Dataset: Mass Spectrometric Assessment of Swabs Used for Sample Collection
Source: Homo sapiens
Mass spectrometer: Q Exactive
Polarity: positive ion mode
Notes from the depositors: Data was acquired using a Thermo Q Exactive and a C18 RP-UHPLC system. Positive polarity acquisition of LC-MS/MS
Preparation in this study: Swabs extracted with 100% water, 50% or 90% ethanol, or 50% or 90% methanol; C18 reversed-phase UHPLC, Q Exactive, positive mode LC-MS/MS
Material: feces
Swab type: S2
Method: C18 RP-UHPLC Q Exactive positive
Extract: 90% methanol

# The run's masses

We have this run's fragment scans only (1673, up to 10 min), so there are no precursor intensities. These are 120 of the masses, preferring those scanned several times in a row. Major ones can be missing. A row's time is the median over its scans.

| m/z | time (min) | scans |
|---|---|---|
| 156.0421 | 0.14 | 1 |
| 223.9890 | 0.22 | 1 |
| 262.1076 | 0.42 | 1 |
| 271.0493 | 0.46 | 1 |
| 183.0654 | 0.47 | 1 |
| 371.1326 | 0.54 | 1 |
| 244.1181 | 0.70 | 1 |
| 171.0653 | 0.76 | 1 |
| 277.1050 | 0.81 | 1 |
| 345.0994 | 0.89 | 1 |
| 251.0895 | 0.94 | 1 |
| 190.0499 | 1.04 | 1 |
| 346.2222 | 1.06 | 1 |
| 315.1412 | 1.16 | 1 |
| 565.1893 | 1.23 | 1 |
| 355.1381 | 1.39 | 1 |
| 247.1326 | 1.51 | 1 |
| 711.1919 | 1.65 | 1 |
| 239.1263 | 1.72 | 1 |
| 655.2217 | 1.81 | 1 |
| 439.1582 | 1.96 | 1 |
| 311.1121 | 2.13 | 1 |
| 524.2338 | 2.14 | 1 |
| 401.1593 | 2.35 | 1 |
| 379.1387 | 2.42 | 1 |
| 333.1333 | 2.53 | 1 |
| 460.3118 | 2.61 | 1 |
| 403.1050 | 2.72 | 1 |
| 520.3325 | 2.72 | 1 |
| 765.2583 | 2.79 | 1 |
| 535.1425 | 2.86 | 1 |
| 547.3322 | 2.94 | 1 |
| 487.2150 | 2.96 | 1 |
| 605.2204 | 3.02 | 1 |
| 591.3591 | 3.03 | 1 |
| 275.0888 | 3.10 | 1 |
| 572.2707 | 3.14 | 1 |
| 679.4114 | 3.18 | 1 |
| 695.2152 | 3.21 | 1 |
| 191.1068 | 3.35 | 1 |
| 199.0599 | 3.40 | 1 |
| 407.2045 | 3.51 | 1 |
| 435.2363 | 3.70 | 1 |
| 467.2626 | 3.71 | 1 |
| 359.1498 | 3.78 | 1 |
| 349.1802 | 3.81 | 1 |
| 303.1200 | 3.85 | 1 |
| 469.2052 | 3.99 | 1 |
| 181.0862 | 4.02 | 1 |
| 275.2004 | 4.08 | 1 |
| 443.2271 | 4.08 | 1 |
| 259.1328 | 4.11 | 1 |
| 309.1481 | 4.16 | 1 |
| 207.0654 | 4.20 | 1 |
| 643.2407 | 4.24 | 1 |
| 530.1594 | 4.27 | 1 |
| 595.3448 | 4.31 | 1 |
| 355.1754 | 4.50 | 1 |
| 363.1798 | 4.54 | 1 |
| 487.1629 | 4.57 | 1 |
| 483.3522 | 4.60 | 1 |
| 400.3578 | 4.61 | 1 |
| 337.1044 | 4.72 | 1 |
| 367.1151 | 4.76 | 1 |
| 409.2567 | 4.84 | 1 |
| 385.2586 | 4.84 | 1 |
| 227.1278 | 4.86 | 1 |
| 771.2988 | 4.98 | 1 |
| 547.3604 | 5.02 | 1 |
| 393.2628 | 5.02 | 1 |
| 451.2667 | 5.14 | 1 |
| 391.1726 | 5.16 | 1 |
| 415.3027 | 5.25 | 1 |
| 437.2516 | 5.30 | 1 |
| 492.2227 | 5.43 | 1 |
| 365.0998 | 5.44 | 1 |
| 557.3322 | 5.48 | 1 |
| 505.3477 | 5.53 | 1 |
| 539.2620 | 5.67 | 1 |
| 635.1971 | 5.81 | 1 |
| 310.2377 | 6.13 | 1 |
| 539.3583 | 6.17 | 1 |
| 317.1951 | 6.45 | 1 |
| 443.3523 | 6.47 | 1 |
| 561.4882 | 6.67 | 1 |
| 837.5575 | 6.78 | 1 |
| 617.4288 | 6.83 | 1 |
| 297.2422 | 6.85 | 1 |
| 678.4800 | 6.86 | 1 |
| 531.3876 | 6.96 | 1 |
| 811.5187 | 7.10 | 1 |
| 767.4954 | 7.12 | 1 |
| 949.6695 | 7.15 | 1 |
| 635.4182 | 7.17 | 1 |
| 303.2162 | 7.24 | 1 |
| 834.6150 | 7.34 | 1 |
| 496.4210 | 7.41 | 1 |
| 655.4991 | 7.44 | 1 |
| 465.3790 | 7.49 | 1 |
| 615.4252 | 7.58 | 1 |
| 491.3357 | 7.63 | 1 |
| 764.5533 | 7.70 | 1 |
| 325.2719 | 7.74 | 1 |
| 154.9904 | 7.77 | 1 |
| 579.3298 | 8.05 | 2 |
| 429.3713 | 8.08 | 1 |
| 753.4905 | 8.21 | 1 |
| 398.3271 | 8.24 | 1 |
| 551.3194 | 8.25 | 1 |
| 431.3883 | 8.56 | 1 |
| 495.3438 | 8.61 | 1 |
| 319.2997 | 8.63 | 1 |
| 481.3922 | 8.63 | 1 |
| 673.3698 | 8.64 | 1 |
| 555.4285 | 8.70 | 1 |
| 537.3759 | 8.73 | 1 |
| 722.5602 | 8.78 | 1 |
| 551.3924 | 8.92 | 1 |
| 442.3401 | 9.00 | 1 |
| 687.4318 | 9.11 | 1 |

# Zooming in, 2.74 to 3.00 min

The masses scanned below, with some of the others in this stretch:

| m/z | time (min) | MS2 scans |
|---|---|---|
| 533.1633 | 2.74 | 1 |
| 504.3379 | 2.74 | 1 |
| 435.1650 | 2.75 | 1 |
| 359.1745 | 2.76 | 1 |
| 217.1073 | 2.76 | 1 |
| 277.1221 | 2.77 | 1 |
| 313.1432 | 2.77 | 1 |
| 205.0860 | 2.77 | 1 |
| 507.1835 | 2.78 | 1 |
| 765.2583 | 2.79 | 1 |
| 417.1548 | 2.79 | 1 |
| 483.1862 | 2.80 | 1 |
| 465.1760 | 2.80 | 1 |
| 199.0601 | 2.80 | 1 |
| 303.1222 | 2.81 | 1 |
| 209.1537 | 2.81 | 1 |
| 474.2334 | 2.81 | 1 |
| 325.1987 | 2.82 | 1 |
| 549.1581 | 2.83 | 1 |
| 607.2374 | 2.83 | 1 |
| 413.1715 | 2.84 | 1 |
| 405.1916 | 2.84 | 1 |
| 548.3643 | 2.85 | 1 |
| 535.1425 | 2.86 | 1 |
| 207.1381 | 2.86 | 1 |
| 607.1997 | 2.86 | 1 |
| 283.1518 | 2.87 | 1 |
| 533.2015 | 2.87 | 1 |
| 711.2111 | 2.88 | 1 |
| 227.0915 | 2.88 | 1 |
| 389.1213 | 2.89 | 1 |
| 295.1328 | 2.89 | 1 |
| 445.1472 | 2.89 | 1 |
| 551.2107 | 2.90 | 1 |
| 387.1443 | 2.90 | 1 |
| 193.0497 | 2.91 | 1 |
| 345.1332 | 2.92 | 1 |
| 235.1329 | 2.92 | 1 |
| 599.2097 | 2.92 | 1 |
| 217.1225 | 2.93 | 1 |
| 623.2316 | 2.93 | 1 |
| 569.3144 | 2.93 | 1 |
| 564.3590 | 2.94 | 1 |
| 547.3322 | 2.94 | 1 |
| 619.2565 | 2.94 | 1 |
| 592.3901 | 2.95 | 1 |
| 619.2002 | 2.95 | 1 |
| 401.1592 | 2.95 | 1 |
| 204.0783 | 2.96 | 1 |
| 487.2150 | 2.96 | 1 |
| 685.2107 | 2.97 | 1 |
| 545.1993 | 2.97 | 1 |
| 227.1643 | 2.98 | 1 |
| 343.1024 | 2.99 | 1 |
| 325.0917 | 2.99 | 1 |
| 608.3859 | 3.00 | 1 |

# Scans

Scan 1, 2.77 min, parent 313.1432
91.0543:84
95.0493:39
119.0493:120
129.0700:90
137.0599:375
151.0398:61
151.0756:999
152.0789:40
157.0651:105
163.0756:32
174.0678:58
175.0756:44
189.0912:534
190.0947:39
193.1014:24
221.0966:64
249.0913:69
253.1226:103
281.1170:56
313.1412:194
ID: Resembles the [M+H-H2O]+ spectrum of 1-(4-hydroxy-3-methoxyphenyl)-6-methoxy-2,3-dimethyl-3,4-dihydro-1H-naphthalene-2,7-diol (COc1cc(C2c3cc(O)c(OC)cc3CC(C)C2(C)O)ccc1O, m/z 327.1591); the precursor differs by -CH2. 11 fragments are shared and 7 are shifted. Ion formula C19H21O4+. The link is tentative.
Peaks:
91.0543 C7H7+
119.0493 C8H7O+
129.0700 C10H9+
137.0599 C8H9O2+
151.0756 C9H11O2+
157.0651 C11H9O+
175.0756 C11H11O2+
189.0912 C12H13O2+
313.1412 precursor

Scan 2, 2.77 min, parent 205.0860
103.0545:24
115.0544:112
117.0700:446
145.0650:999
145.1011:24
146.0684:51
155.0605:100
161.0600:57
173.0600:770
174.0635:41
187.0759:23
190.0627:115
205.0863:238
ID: Level 3: related to the [M+H-H2O]+ ion of Sinapyl alcohol, COc1cc(C=CCO)cc(OC)c1O, with +C (+12.0000 Da). 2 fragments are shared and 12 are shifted. Ion formula C12H13O3+. Treat the relationship as a lead only.
Peaks:
103.0545 C8H7+
115.0544 C9H7+ (C3H6O3 lost)
117.0700 C9H9+ (C3H4O3 lost)
145.0650 C10H9O+ (C2H4O2 lost)
161.0600 C10H9O2+ (C2H4O lost)
173.0600 C11H9O2+ (CH4O lost)
190.0627 C11H10O3+•
205.0863 precursor

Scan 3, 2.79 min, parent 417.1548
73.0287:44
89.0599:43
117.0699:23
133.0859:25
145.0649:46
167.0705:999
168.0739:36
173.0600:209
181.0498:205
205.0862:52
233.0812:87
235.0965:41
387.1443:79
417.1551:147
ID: Ion formula C22H25O8+; adduct and structure open. Estimated probability 0.99.
Peaks:
73.0287 C3H5O2+
89.0599 C4H9O2+
145.0649 C10H9O+
167.0705 C9H11O3+
173.0600 C11H9O2+
181.0498 C9H9O4+
205.0862 C12H13O3+
233.0812 C13H13O4+
235.0965 C13H15O4+
387.1443 C21H23O7+ (CH2O lost)
417.1551 precursor

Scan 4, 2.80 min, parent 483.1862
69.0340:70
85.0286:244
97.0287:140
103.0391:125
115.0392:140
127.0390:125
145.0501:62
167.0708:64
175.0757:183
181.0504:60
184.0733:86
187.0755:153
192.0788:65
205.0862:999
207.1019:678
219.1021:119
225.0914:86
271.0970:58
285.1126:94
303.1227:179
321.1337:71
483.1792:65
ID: Best ion formula, uncertain: C23H31O11+. Another ion of the same compound would help confirm this. Estimated probability 0.66.
Peaks:
69.0340 C4H5O+
85.0286 C4H5O2+
97.0287 C5H5O2+
103.0391 C4H7O3+
115.0392 C5H7O3+
127.0390 C6H7O3+
145.0501 C6H9O4+
167.0708 C9H11O3+
175.0757 C11H11O2+
181.0504 C9H9O4+
187.0755 C12H11O2+
205.0862 C12H13O3+
207.1019 C12H15O3+
219.1021 C13H15O3+
225.0914 C15H13O2+
271.0970 C16H15O4+
285.1126 C17H17O4+
303.1227 C17H19O5+
321.1337 C17H21O6+

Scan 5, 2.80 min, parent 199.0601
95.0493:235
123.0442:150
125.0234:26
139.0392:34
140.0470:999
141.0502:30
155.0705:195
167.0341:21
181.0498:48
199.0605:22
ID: C9H10O5, seen as [M+H]+. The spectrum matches Syringic acid, COc1cc(C(=O)O)cc(OC)c1O (MSI level 2). Compound class: Benzenoids > Benzene and substituted derivatives.
Peaks:
95.0493 C6H7O+
123.0442 C7H7O2+ (C2H4O3 lost)
125.0234 C6H5O3+ (C3H6O2 lost)
139.0392 C7H7O3+ (C2H4O2 lost)
140.0470 C7H8O3+•
155.0705 C8H11O3+ (CO2 lost)
167.0341 C8H7O4+ (CH4O lost)
181.0498 C9H9O4+ (H2O lost)
199.0605 precursor

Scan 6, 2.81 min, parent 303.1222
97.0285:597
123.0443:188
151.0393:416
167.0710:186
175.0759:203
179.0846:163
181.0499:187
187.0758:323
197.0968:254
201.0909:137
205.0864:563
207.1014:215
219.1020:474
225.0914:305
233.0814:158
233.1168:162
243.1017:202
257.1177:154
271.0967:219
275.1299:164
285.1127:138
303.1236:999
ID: Formula only (level 4): ion C17H19O5+; adduct uncertain.
Peaks:
97.0285 C5H5O2+
123.0443 C7H7O2+
151.0393 C8H7O3+
167.0710 C9H11O3+
175.0759 C11H11O2+
181.0499 C9H9O4+
187.0758 C12H11O2+
197.0968 C14H13O+
201.0909 C13H13O2+
205.0864 C12H13O3+ (C5H6O2 lost)
207.1014 C12H15O3+ (C5H4O2 lost)
219.1020 C13H15O3+ (C4H4O2 lost)
225.0914 C15H13O2+ (C2H6O3 lost)
233.0814 C13H13O4+ (C4H6O lost)
233.1168 C14H17O3+ (C3H2O2 lost)
243.1017 C15H15O3+ (C2H4O2 lost)
257.1177 C16H17O3+ (CH2O2 lost)
271.0967 C16H15O4+ (CH4O lost)
285.1127 C17H17O4+ (H2O lost)
303.1236 precursor

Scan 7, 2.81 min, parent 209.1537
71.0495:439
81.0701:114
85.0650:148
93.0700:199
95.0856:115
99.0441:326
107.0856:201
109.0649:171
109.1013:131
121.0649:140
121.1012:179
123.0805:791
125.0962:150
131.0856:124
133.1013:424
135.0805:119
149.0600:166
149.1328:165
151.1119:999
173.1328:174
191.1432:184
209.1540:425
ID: Ion formula C13H21O2+; adduct and structure open. Estimated probability 1.00.
Peaks:
71.0495 C4H7O+
81.0701 C6H9+
85.0650 C5H9O+
93.0700 C7H9+
95.0856 C7H11+
99.0441 C5H7O2+
107.0856 C8H11+
109.0649 C7H9O+
109.1013 C8H13+
121.0649 C8H9O+ (C5H12O lost)
121.1012 C9H13+ (C4H8O2 lost)
123.0805 C8H11O+ (C5H10O lost)
125.0962 C8H13O+ (C5H8O lost)
131.0856 C10H11+
133.1013 C10H13+ (C3H8O2 lost)
135.0805 C9H11O+ (C4H10O lost)
149.1328 C11H17+ (C2H4O2 lost)
151.1119 C10H15O+ (C3H6O lost)
173.1328 C13H17+ (2 H2O lost)
191.1432 C13H19O+ (H2O lost)
209.1540 precursor

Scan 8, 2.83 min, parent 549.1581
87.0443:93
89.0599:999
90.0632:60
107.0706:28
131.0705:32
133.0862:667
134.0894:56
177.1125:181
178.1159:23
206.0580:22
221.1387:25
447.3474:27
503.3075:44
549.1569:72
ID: C24H30NaO13+; most likely C24H30O13 as [M+Na]+. No structure assigned. Estimated probability 0.95. Likely class: Tannins.
Peaks:
87.0443 C4H7O2+
89.0599 C4H9O2+
133.0862 C6H13O3+
177.1125 C8H17O4+
549.1569 precursor
Structure candidates for C24H30O13 [M+Na]+, most likely first:
COc1cc(C(=O)OCC2OC(Oc3c(OC)cc(CO)cc3OC)C(O)C(O)C2O)cc(OC)c1O (in silico): 0.17
COc1cc(C(=O)OCC2OC(Oc3cc(OC)c(OC)c(OC)c3)C(O)C(O)C2O)cc(OC)c1O: 0.05
not listed: 0.78

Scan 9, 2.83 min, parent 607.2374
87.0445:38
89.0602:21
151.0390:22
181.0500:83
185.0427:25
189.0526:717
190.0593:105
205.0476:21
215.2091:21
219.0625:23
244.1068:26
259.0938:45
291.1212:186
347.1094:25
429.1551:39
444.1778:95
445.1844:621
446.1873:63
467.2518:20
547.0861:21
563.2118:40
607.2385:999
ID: C28H40NaO13+; most likely C28H40O13 as [M+Na]+. No structure assigned. Estimated probability 0.93.
Peaks:
87.0445 C4H7O2+
181.0500 C9H9O4+
189.0526 C9H10NaO3+
259.0938 C13H16NaO4+
291.1212 C14H20NaO5+
444.1778 C22H29NaO8+•
445.1844 C22H30NaO8+
607.2385 precursor
Structure candidates for C28H40O13 [M+Na]+, most likely first:
COc1cc(CC(CO)C(CO)Cc2cc(OC)c(OC3OC(CO)C(O)C(O)C3O)c(OC)c2)cc(OC)c1O: 0.45
COCC(Cc1cc(OC)c(O)c(OC)c1)C(COC1OC(CO)C(O)C(O)C1O)Cc1cc(O)c(O)c(OC)c1: 0.04
COc1cc(CC(CO)C(COC2OC(CO)C(O)C(O)C2O)Cc2cc(OC)c(O)c(OC)c2)cc(OC)c1O: 0.03
not listed: 0.48

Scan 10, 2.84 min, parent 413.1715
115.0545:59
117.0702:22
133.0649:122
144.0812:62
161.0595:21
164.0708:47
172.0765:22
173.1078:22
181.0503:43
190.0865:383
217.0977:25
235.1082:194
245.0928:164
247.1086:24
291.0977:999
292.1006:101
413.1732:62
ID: C22H25N2O6+; most likely C22H24N2O6 as [M+H]+. No structure assigned. Estimated probability 0.98. Likely class: Carboxylic acids and derivatives.
Peaks:
115.0545 C9H7+
133.0649 C9H9O+
144.0812 C10H10N+
164.0708 C9H10NO2+
181.0503 C9H9O4+
190.0865 C11H12NO2+
235.1082 C12H15N2O3+
245.0928 C13H13N2O3+
291.0977 C14H15N2O5+
413.1732 precursor
Structure candidates for C22H24N2O6 [M+H]+, most likely first:
O=C(O)CN1C(=O)C(NC(CC(O)c2ccccc2)C(=O)O)CCc2ccccc21 (in silico): 0.19
not listed: 0.81

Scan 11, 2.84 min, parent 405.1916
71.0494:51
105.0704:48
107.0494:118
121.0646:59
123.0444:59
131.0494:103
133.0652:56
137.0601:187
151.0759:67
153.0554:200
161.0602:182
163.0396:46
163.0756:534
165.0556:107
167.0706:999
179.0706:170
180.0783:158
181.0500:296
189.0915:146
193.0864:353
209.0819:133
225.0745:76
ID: C22H29O7+; most likely C22H28O7 as [M+H]+. No structure assigned. Estimated probability 0.92.
Peaks:
71.0494 C4H7O+
105.0704 C8H9+
107.0494 C7H7O+
121.0646 C8H9O+
123.0444 C7H7O2+
131.0494 C9H7O+
133.0652 C9H9O+
137.0601 C8H9O2+
151.0759 C9H11O2+
153.0554 C8H9O3+
161.0602 C10H9O2+
163.0396 C9H7O3+
163.0756 C10H11O2+
165.0556 C9H9O3+
167.0706 C9H11O3+
179.0706 C10H11O3+
180.0783 C10H12O3+•
181.0500 C9H9O4+
189.0915 C12H13O2+
193.0864 C11H13O3+
209.0819 C11H13O4+
Structure candidates for C22H28O7 [M+H]+, most likely first:
COCC=Cc1ccc(OC(COC)C(O)c2ccc(O)c(OC)c2)c(OC)c1: 0.08
C=CCc1cc(OC)c(OC(C)C(O)c2cc(OC)c(O)c(OC)c2)c(OC)c1: 0.06
COCC=Cc1ccc(OC(C)C(O)c2cc(OC)c(O)c(OC)c2)c(OC)c1 (in silico): 0.04
not listed: 0.82

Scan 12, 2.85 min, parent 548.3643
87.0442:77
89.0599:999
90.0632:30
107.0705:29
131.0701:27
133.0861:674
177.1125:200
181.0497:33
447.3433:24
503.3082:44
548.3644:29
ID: C24H54NO12+; most likely C24H50O12 as [M+NH4]+. No structure assigned. Estimated probability 0.95. Likely class: Organooxygen compounds.
Peaks:
87.0442 C4H7O2+
89.0599 C4H9O2+
133.0861 C6H13O3+
177.1125 C8H17O4+
503.3082 C22H47O12+ (C2H7N lost)
548.3644 precursor
Structure candidates for C24H50O12 [M+NH4]+, most likely first:
CCOCCOCCOCCOCCOCCOCCOCCOCCOCCOCCOCCO (in silico): 0.13
not listed: 0.87

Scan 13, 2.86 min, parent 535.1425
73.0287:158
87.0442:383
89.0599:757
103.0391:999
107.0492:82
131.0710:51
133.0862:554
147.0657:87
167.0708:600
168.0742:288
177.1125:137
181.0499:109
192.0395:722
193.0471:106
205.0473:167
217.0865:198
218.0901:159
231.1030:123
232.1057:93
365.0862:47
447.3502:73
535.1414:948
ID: C23H28NaO13+; most likely C23H28O13 as [M+Na]+. No structure assigned. Estimated probability 0.92.
Peaks:
73.0287 C3H5O2+
87.0442 C4H7O2+
89.0599 C4H9O2+
103.0391 C4H7O3+
107.0492 C7H7O+
131.0710 C6H11O3+
133.0862 C6H13O3+
147.0657 C6H11O4+
167.0708 C9H11O3+
177.1125 C8H17O4+
181.0499 C9H9O4+
192.0395 C8H9NaO4+•
193.0471 C8H10NaO4+
205.0473 C9H10NaO4+
217.0865 C13H13O3+
231.1030 C14H15O3+
535.1414 precursor
Structure candidates for C23H28O13 [M+Na]+, most likely first:
COc1cc(OC2OC(COC(=O)c3cc(OC)c(O)c(OC)c3)C(O)C(O)C2O)cc(OC)c1O (in silico): 0.15
COc1cc(C(=O)OCC2OC(Oc3c(OC)cc(O)cc3OC)C(O)C(O)C2O)cc(OC)c1O: 0.03
COc1cc(C(=O)OCC2OC(Oc3cc(O)c(OC)c(OC)c3)C(O)C(O)C2O)cc(OC)c1O: 0.03
not listed: 0.79

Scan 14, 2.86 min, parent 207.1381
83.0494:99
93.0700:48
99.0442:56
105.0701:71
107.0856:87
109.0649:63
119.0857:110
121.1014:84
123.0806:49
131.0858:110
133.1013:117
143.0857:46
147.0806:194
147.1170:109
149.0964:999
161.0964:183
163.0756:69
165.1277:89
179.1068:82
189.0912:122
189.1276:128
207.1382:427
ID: Ion formula C13H19O2+; adduct and structure open. Estimated probability 1.00.
Peaks:
83.0494 C5H7O+
93.0700 C7H9+
99.0442 C5H7O2+
105.0701 C8H9+
107.0856 C8H11+
109.0649 C7H9O+ (C6H10O lost)
119.0857 C9H11+ (C4H8O2 lost)
121.1014 C9H13+ (C4H6O2 lost)
123.0806 C8H11O+ (C5H8O lost)
131.0858 C10H11+ (C3H8O2 lost)
133.1013 C10H13+ (C3H6O2 lost)
143.0857 C11H11+
147.0806 C10H11O+ (C3H8O lost)
147.1170 C11H15+ (C2H4O2 lost)
149.0964 C10H13O+ (C3H6O lost)
161.0964 C11H13O+ (C2H6O lost)
163.0756 C10H11O2+ (C3H8 lost)
165.1277 C11H17O+ (C2H2O lost)
179.1068 C11H15O2+ (C2H4 lost)
189.1276 C13H17O+ (H2O lost)
207.1382 precursor
Structure candidates for C13H18O2 [M+H]+, most likely first:
3,5,5-trimethyl-4-[(E)-3-oxobut-1-enyl]cyclohex-3-en-1-one, CC(=O)C=CC1=C(C)CC(=O)CC1(C)C: 0.10
4-Oxo-b-ionone, CC(=O)C=CC1=C(C)C(=O)CCC1(C)C: 0.05
not listed: 0.85

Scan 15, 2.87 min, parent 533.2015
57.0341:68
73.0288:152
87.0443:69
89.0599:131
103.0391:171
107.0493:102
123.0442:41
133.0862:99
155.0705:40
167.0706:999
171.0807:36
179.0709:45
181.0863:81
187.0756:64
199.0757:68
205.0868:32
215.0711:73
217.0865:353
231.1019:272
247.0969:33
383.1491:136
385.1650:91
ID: Ion formula C27H33O11+; adduct and structure open. Estimated probability 0.99.
Peaks:
57.0341 C3H5O+
73.0288 C3H5O2+
87.0443 C4H7O2+
89.0599 C4H9O2+
103.0391 C4H7O3+
107.0493 C7H7O+
123.0442 C7H7O2+
133.0862 C6H13O3+
167.0706 C9H11O3+
179.0709 C10H11O3+
181.0863 C10H13O3+
187.0756 C12H11O2+
199.0757 C13H11O2+
215.0711 C13H11O3+
217.0865 C13H13O3+
231.1019 C14H15O3+
383.1491 C22H23O6+
385.1650 C22H25O6+

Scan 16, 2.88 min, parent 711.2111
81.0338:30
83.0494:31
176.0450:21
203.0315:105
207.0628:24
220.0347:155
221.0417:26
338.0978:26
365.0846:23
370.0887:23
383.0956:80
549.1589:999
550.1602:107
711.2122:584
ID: C30H40NaO18+; most likely C30H40O18 as [M+Na]+. No structure assigned. Estimated probability 0.96. Likely class: Tannins.
Peaks:
203.0315 C9H8NaO4+
220.0347 C9H9NaO5+•
383.0956 C15H20NaO10+
549.1589 C24H30NaO13+
711.2122 precursor
Structure candidates for C30H40O18 [M+Na]+, most likely first:
COc1cc(OC2OC(COC(=O)c3cc(OC)c(OC4OC(CO)C(O)C(O)C4O)c(OC)c3)C(O)C(O)C2O)cc(OC)c1OC (in silico): 0.13
COc1cc(C(=O)OCC2OC(Oc3c(OC)cc(CO)cc3OC)C(O)C(O)C2O)cc(OC)c1OC1OC(CO)C(O)C(O)C1O (in silico): 0.08
not listed: 0.79

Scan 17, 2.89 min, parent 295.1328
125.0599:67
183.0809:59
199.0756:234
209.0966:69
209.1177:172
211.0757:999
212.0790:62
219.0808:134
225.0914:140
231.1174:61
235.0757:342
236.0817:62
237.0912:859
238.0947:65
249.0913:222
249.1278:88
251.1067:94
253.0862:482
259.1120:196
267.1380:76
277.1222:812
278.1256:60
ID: Ion formula C19H19O3+; adduct and structure open. Estimated probability 1.00.
Peaks:
125.0599 C7H9O2+
183.0809 C13H11O+
199.0756 C13H11O2+ (C6H8O lost)
209.0966 C15H13O+ (C4H6O2 lost)
211.0757 C14H11O2+ (C5H8O lost)
219.0808 C16H11O+ (C3H8O2 lost)
225.0914 C15H13O2+ (C4H6O lost)
231.1174 C18H15+ (CH2O2 + H2O lost)
235.0757 C16H11O2+ (C3H8O lost)
237.0912 C16H13O2+ (C3H6O lost)
249.0913 C17H13O2+ (C2H6O lost)
249.1278 C18H17O+ (CH2O2 lost)
251.1067 C17H15O2+ (C2H4O lost)
253.0862 C16H13O3+ (C3H6 lost)
259.1120 C19H15O+ (2 H2O lost)
267.1380 C18H19O2+ (CO lost)
277.1222 C19H17O2+ (H2O lost)

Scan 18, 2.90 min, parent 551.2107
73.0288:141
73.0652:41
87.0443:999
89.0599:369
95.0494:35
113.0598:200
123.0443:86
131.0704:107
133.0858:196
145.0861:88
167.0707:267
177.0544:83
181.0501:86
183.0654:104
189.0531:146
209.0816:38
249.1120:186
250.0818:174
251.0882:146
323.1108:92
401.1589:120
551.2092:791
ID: C25H36NaO12+; most likely C25H36O12 as [M+Na]+. No structure assigned. Estimated probability 0.98.
Peaks:
73.0288 C3H5O2+
73.0652 C4H9O+
87.0443 C4H7O2+
89.0599 C4H9O2+
113.0598 C6H9O2+
123.0443 C7H7O2+
131.0704 C6H11O3+
133.0858 C6H13O3+
145.0861 C7H13O3+
167.0707 C9H11O3+
177.0544 C10H9O3+
181.0501 C9H9O4+
183.0654 C9H11O4+
189.0531 C9H10NaO3+
249.1120 C14H17O4+
250.0818 C11H15NaO5+•
323.1108 C14H20NaO7+
551.2092 precursor

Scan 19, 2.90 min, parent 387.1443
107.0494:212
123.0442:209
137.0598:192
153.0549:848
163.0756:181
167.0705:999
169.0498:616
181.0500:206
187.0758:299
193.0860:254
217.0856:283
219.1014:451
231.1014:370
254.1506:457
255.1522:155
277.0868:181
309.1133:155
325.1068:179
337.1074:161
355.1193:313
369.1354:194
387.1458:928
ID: Ion formula C21H23O7+; adduct and structure open. Estimated probability 0.93.
Peaks:
107.0494 C7H7O+
123.0442 C7H7O2+
137.0598 C8H9O2+
153.0549 C8H9O3+
163.0756 C10H11O2+
167.0705 C9H11O3+
169.0498 C8H9O4+
181.0500 C9H9O4+
187.0758 C12H11O2+
193.0860 C11H13O3+
217.0856 C13H13O3+
219.1014 C13H15O3+
231.1014 C14H15O3+
277.0868 C18H13O3+
309.1133 C19H17O4+ (C2H6O3 lost)
325.1068 C19H17O5+ (C2H6O2 lost)
337.1074 C20H17O5+
355.1193 C20H19O6+ (CH4O lost)
369.1354 C21H21O6+ (H2O lost)
387.1458 precursor

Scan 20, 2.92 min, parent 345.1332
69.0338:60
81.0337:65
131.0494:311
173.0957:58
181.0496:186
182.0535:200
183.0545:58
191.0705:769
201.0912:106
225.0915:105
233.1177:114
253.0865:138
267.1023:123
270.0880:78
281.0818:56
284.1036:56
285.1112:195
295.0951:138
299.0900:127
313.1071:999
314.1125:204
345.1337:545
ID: Best ion formula, uncertain: C19H21O6+. Estimated probability 0.83.
Peaks:
69.0338 C4H5O+
81.0337 C5H5O+
131.0494 C9H7O+
173.0957 C12H13O+
181.0496 C9H9O4+
191.0705 C11H11O3+
201.0912 C13H13O2+
225.0915 C15H13O2+
233.1177 C14H17O3+
253.0865 C16H13O3+ (C3H8O3 lost)
267.1023 C17H15O3+ (C2H6O3 lost)
281.0818 C17H13O4+
313.1071 C18H17O5+ (CH4O lost)
345.1337 precursor

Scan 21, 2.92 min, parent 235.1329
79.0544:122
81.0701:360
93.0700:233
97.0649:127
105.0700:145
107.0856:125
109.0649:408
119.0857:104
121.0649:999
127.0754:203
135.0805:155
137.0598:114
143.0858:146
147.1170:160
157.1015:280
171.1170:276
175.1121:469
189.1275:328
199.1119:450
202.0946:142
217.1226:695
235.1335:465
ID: Ion formula C14H19O3+; adduct and structure open. Estimated probability 1.00.
Peaks:
79.0544 C6H7+
81.0701 C6H9+
93.0700 C7H9+
97.0649 C6H9O+
105.0700 C8H9+
107.0856 C8H11+
109.0649 C7H9O+
119.0857 C9H11+
121.0649 C8H9O+
127.0754 C7H11O2+
135.0805 C9H11O+
137.0598 C8H9O2+ (C6H10O lost)
143.0858 C11H11+ (C3H8O3 lost)
147.1170 C11H15+ (C3H4O3 lost)
157.1015 C12H13+ (C2H6O3 lost)
171.1170 C13H15+ (CH2O2 + H2O lost)
175.1121 C12H15O+ (C2H4O2 lost)
189.1275 C13H17O+ (CH2O2 lost)
199.1119 C14H15O+ (2 H2O lost)
217.1226 C14H17O2+ (H2O lost)
235.1335 precursor

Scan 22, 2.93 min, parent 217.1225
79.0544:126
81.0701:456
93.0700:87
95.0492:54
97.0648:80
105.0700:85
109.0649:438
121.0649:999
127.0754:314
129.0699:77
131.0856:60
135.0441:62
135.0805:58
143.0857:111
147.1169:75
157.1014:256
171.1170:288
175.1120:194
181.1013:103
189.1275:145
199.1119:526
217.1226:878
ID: Ion formula C14H17O2+; adduct and structure open. Estimated probability 0.99.
Peaks:
79.0544 C6H7+
81.0701 C6H9+
93.0700 C7H9+
95.0492 C6H7O+
97.0648 C6H9O+
105.0700 C8H9+
109.0649 C7H9O+
121.0649 C8H9O+ (C6H8O lost)
127.0754 C7H11O2+ (C7H6 lost)
129.0699 C10H9+ (C4H8O2 lost)
131.0856 C10H11+ (C4H6O2 lost)
135.0441 C8H7O2+ (C6H10 lost)
135.0805 C9H11O+ (C5H6O lost)
143.0857 C11H11+ (C3H6O2 lost)
147.1169 C11H15+ (C3H2O2 lost)
157.1014 C12H13+ (C2H4O2 lost)
171.1170 C13H15+ (CH2O2 lost)
175.1120 C12H15O+ (C2H2O lost)
181.1013 C14H13+ (2 H2O lost)
189.1275 C13H17O+ (CO lost)
199.1119 C14H15O+ (H2O lost)
217.1226 precursor

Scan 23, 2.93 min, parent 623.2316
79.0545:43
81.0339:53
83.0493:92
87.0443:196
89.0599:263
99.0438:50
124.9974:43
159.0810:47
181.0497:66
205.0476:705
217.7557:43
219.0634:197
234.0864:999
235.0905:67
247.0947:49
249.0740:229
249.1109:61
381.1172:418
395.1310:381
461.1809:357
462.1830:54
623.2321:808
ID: C28H40NaO14+; most likely C28H40O14 as [M+Na]+. No structure assigned. Estimated probability 0.92. Likely class: Lignan glycosides.
Peaks:
79.0545 C6H7+
81.0339 C5H5O+
83.0493 C5H7O+
87.0443 C4H7O2+
89.0599 C4H9O2+
99.0438 C5H7O2+
159.0810 C11H11O+
181.0497 C9H9O4+
205.0476 C9H10NaO4+
219.0634 C10H12NaO4+
234.0864 C11H15NaO4+•
247.0947 C12H16NaO4+
249.0740 C11H14NaO5+
249.1109 C12H18NaO4+
395.1310 C17H24NaO9+
623.2321 precursor
Structure candidates for C28H40O14 [M+Na]+, most likely first:
COc1cc(CCCO)cc(OC)c1OC(CO)C(O)c1cc(OC)c(OC2OC(CO)C(O)C(O)C2O)c(OC)c1 (in silico): 0.16
not listed: 0.84

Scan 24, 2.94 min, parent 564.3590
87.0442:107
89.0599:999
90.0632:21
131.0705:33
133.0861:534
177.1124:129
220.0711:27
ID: C24H50O13, seen as [M+NH4]+. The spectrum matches dodecaethylene glycol, OCCOCCOCCOCCOCCOCCOCCOCCOCCOCCOCCOCCO (MSI level 2).
Peaks:
87.0442 C4H7O2+
89.0599 C4H9O2+
131.0705 C6H11O3+
133.0861 C6H13O3+
177.1124 C8H17O4+

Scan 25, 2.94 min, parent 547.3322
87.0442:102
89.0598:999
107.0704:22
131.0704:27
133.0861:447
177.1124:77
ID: Elutes with scan 24, and the two masses fit one molecule, C24H50O13, as [M+NH4]+ there and [M+H]+ here. Likely dodecaethylene glycol, OCCOCCOCCOCCOCCOCCOCCOCCOCCOCCOCCOCCO or a close isomer (C24H50O13, [M+H]+). Estimated probability 0.82. Likely class: Organooxygen compounds.
Peaks:
87.0442 C4H7O2+
89.0598 C4H9O2+
133.0861 C6H13O3+
177.1124 C8H17O4+
Structure candidates for C24H50O13 [M+H]+, most likely first:
dodecaethylene glycol, OCCOCCOCCOCCOCCOCCOCCOCCOCCOCCOCCOCCO: 0.42
not listed: 0.58

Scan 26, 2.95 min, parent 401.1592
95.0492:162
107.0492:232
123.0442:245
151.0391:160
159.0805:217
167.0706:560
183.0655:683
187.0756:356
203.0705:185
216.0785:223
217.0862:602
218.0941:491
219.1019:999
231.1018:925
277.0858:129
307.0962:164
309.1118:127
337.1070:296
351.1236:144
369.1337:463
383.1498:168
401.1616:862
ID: Ion formula C22H25O7+; adduct and structure open. Estimated probability 1.00.
Peaks:
95.0492 C6H7O+
107.0492 C7H7O+
123.0442 C7H7O2+
151.0391 C8H7O3+
159.0805 C11H11O+
167.0706 C9H11O3+
183.0655 C9H11O4+
187.0756 C12H11O2+
203.0705 C12H11O3+
216.0785 C13H12O3+•
217.0862 C13H13O3+
218.0941 C13H14O3+•
219.1019 C13H15O3+
231.1018 C14H15O3+
307.0962 C19H15O4+
309.1118 C19H17O4+ (C3H8O3 lost)
337.1070 C20H17O5+
351.1236 C21H19O5+
369.1337 C21H21O6+ (CH4O lost)
383.1498 C22H23O6+ (H2O lost)
401.1616 precursor
Structure candidates for C22H26O8 [M+H-H2O]+, most likely first:
COc1cc2c(c(OC)c1O)C1c3c(cc(OC)c(O)c3OC)OCC(C2)C1CO: 0.07
syringaresinol, COc1cc(C2OCC3C(c4cc(OC)c(O)c(OC)c4)OCC23)cc(OC)c1O: 0.05
not listed: 0.88

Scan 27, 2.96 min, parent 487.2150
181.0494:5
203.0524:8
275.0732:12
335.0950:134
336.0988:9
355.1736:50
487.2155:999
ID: C21H36NaO11+; most likely C21H36O11 as [M+Na]+. No structure assigned. Estimated probability 0.99.
Peaks:
181.0494 C9H9O4+
203.0524 C6H12NaO6+
275.0732 C9H16NaO8+
335.0950 C11H20NaO10+
355.1736 C16H28NaO7+
487.2155 precursor

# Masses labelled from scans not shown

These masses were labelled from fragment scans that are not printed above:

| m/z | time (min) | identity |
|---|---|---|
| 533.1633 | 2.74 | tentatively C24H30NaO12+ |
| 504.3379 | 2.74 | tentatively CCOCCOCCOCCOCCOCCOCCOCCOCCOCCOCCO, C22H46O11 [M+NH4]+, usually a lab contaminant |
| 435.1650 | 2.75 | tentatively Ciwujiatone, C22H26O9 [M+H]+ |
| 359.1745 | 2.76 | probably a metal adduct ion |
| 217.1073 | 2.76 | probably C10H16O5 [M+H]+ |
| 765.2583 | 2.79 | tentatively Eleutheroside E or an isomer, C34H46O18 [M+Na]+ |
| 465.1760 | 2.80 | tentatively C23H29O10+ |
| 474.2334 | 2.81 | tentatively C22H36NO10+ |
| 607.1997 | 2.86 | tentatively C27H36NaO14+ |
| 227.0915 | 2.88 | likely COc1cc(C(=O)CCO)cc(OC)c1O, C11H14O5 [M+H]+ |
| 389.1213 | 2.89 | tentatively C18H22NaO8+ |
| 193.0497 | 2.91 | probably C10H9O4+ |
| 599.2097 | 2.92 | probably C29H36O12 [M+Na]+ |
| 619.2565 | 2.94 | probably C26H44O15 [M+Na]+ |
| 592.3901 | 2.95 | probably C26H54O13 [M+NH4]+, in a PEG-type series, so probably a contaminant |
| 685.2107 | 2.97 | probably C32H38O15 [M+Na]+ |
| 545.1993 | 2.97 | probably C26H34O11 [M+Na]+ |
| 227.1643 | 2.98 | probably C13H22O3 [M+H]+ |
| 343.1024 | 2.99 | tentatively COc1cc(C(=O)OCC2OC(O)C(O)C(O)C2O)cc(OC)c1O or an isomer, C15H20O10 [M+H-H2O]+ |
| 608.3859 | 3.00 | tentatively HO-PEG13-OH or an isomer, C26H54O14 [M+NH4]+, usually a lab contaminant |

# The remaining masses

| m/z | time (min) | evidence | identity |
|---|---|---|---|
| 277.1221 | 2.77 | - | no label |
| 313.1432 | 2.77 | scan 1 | C19H21O4+ |
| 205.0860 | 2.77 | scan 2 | C12H13O3+ |
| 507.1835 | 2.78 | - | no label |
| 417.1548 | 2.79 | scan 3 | C22H25O8+ |
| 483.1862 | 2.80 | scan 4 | tentatively C23H31O11+ |
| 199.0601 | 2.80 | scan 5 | putatively Syringic acid, C9H10O5 [M+H]+ |
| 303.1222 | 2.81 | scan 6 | C17H19O5+ |
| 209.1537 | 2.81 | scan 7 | C13H21O2+ |
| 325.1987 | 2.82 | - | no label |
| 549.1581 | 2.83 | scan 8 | probably C24H30O13 [M+Na]+ |
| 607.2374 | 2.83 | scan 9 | probably C28H40O13 [M+Na]+ |
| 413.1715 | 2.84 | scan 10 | probably C22H24N2O6 [M+H]+ |
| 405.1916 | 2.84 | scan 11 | probably C22H28O7 [M+H]+ |
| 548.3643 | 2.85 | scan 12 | probably C24H50O12 [M+NH4]+, in a PEG-type series, so probably a contaminant |
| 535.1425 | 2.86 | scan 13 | probably C23H28O13 [M+Na]+ |
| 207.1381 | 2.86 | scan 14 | C13H19O2+ |
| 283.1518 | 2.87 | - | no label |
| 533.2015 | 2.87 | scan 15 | C27H33O11+ |
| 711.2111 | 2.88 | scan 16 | probably C30H40O18 [M+Na]+ |
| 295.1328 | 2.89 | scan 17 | C19H19O3+ |
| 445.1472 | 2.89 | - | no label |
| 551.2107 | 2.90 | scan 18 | probably C25H36O12 [M+Na]+ |
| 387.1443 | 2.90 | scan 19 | C21H23O7+ |
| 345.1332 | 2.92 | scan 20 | tentatively C19H21O6+ |
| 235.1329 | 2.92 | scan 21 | C14H19O3+ |
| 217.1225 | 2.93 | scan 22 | C14H17O2+ |
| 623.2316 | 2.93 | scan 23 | probably C28H40O14 [M+Na]+ |
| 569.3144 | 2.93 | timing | probably [M+Na]+ of the molecule that gives 547.3322 (likely dodecaethylene glycol or an isomer), usually a lab contaminant |
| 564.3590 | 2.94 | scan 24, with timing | probably [M+NH4]+ of the molecule that gives 547.3322 (likely dodecaethylene glycol or an isomer), usually a lab contaminant |
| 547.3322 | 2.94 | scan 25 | likely dodecaethylene glycol or an isomer, C24H50O13 [M+H]+, usually a lab contaminant |
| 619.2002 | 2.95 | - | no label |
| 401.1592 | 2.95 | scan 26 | C22H25O7+ |
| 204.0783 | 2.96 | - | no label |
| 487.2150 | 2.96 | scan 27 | probably C21H36O11 [M+Na]+ |
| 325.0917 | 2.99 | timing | probably [M+H-2H2O]+ of the molecule that gives 343.1024 (tentatively COc1cc(C(=O)OCC2OC(O)C(O)C(O)C2O)cc(OC)c1O or an isomer) |

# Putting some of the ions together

- At 2.94 min, 3 masses probably come from one molecule, likely dodecaethylene glycol or an isomer (C24H50O13), usually a lab contaminant: 547.3322 [M+H]+, 569.3144 [M+Na]+ and 564.3590 [M+NH4]+.
- At 2.99 min, 2 masses probably come from one molecule, tentatively COc1cc(C(=O)OCC2OC(O)C(O)C(O)C2O)cc(OC)c1O or an isomer (C15H20O10): 343.1024 [M+H-H2O]+ and 325.0917 [M+H-2H2O]+.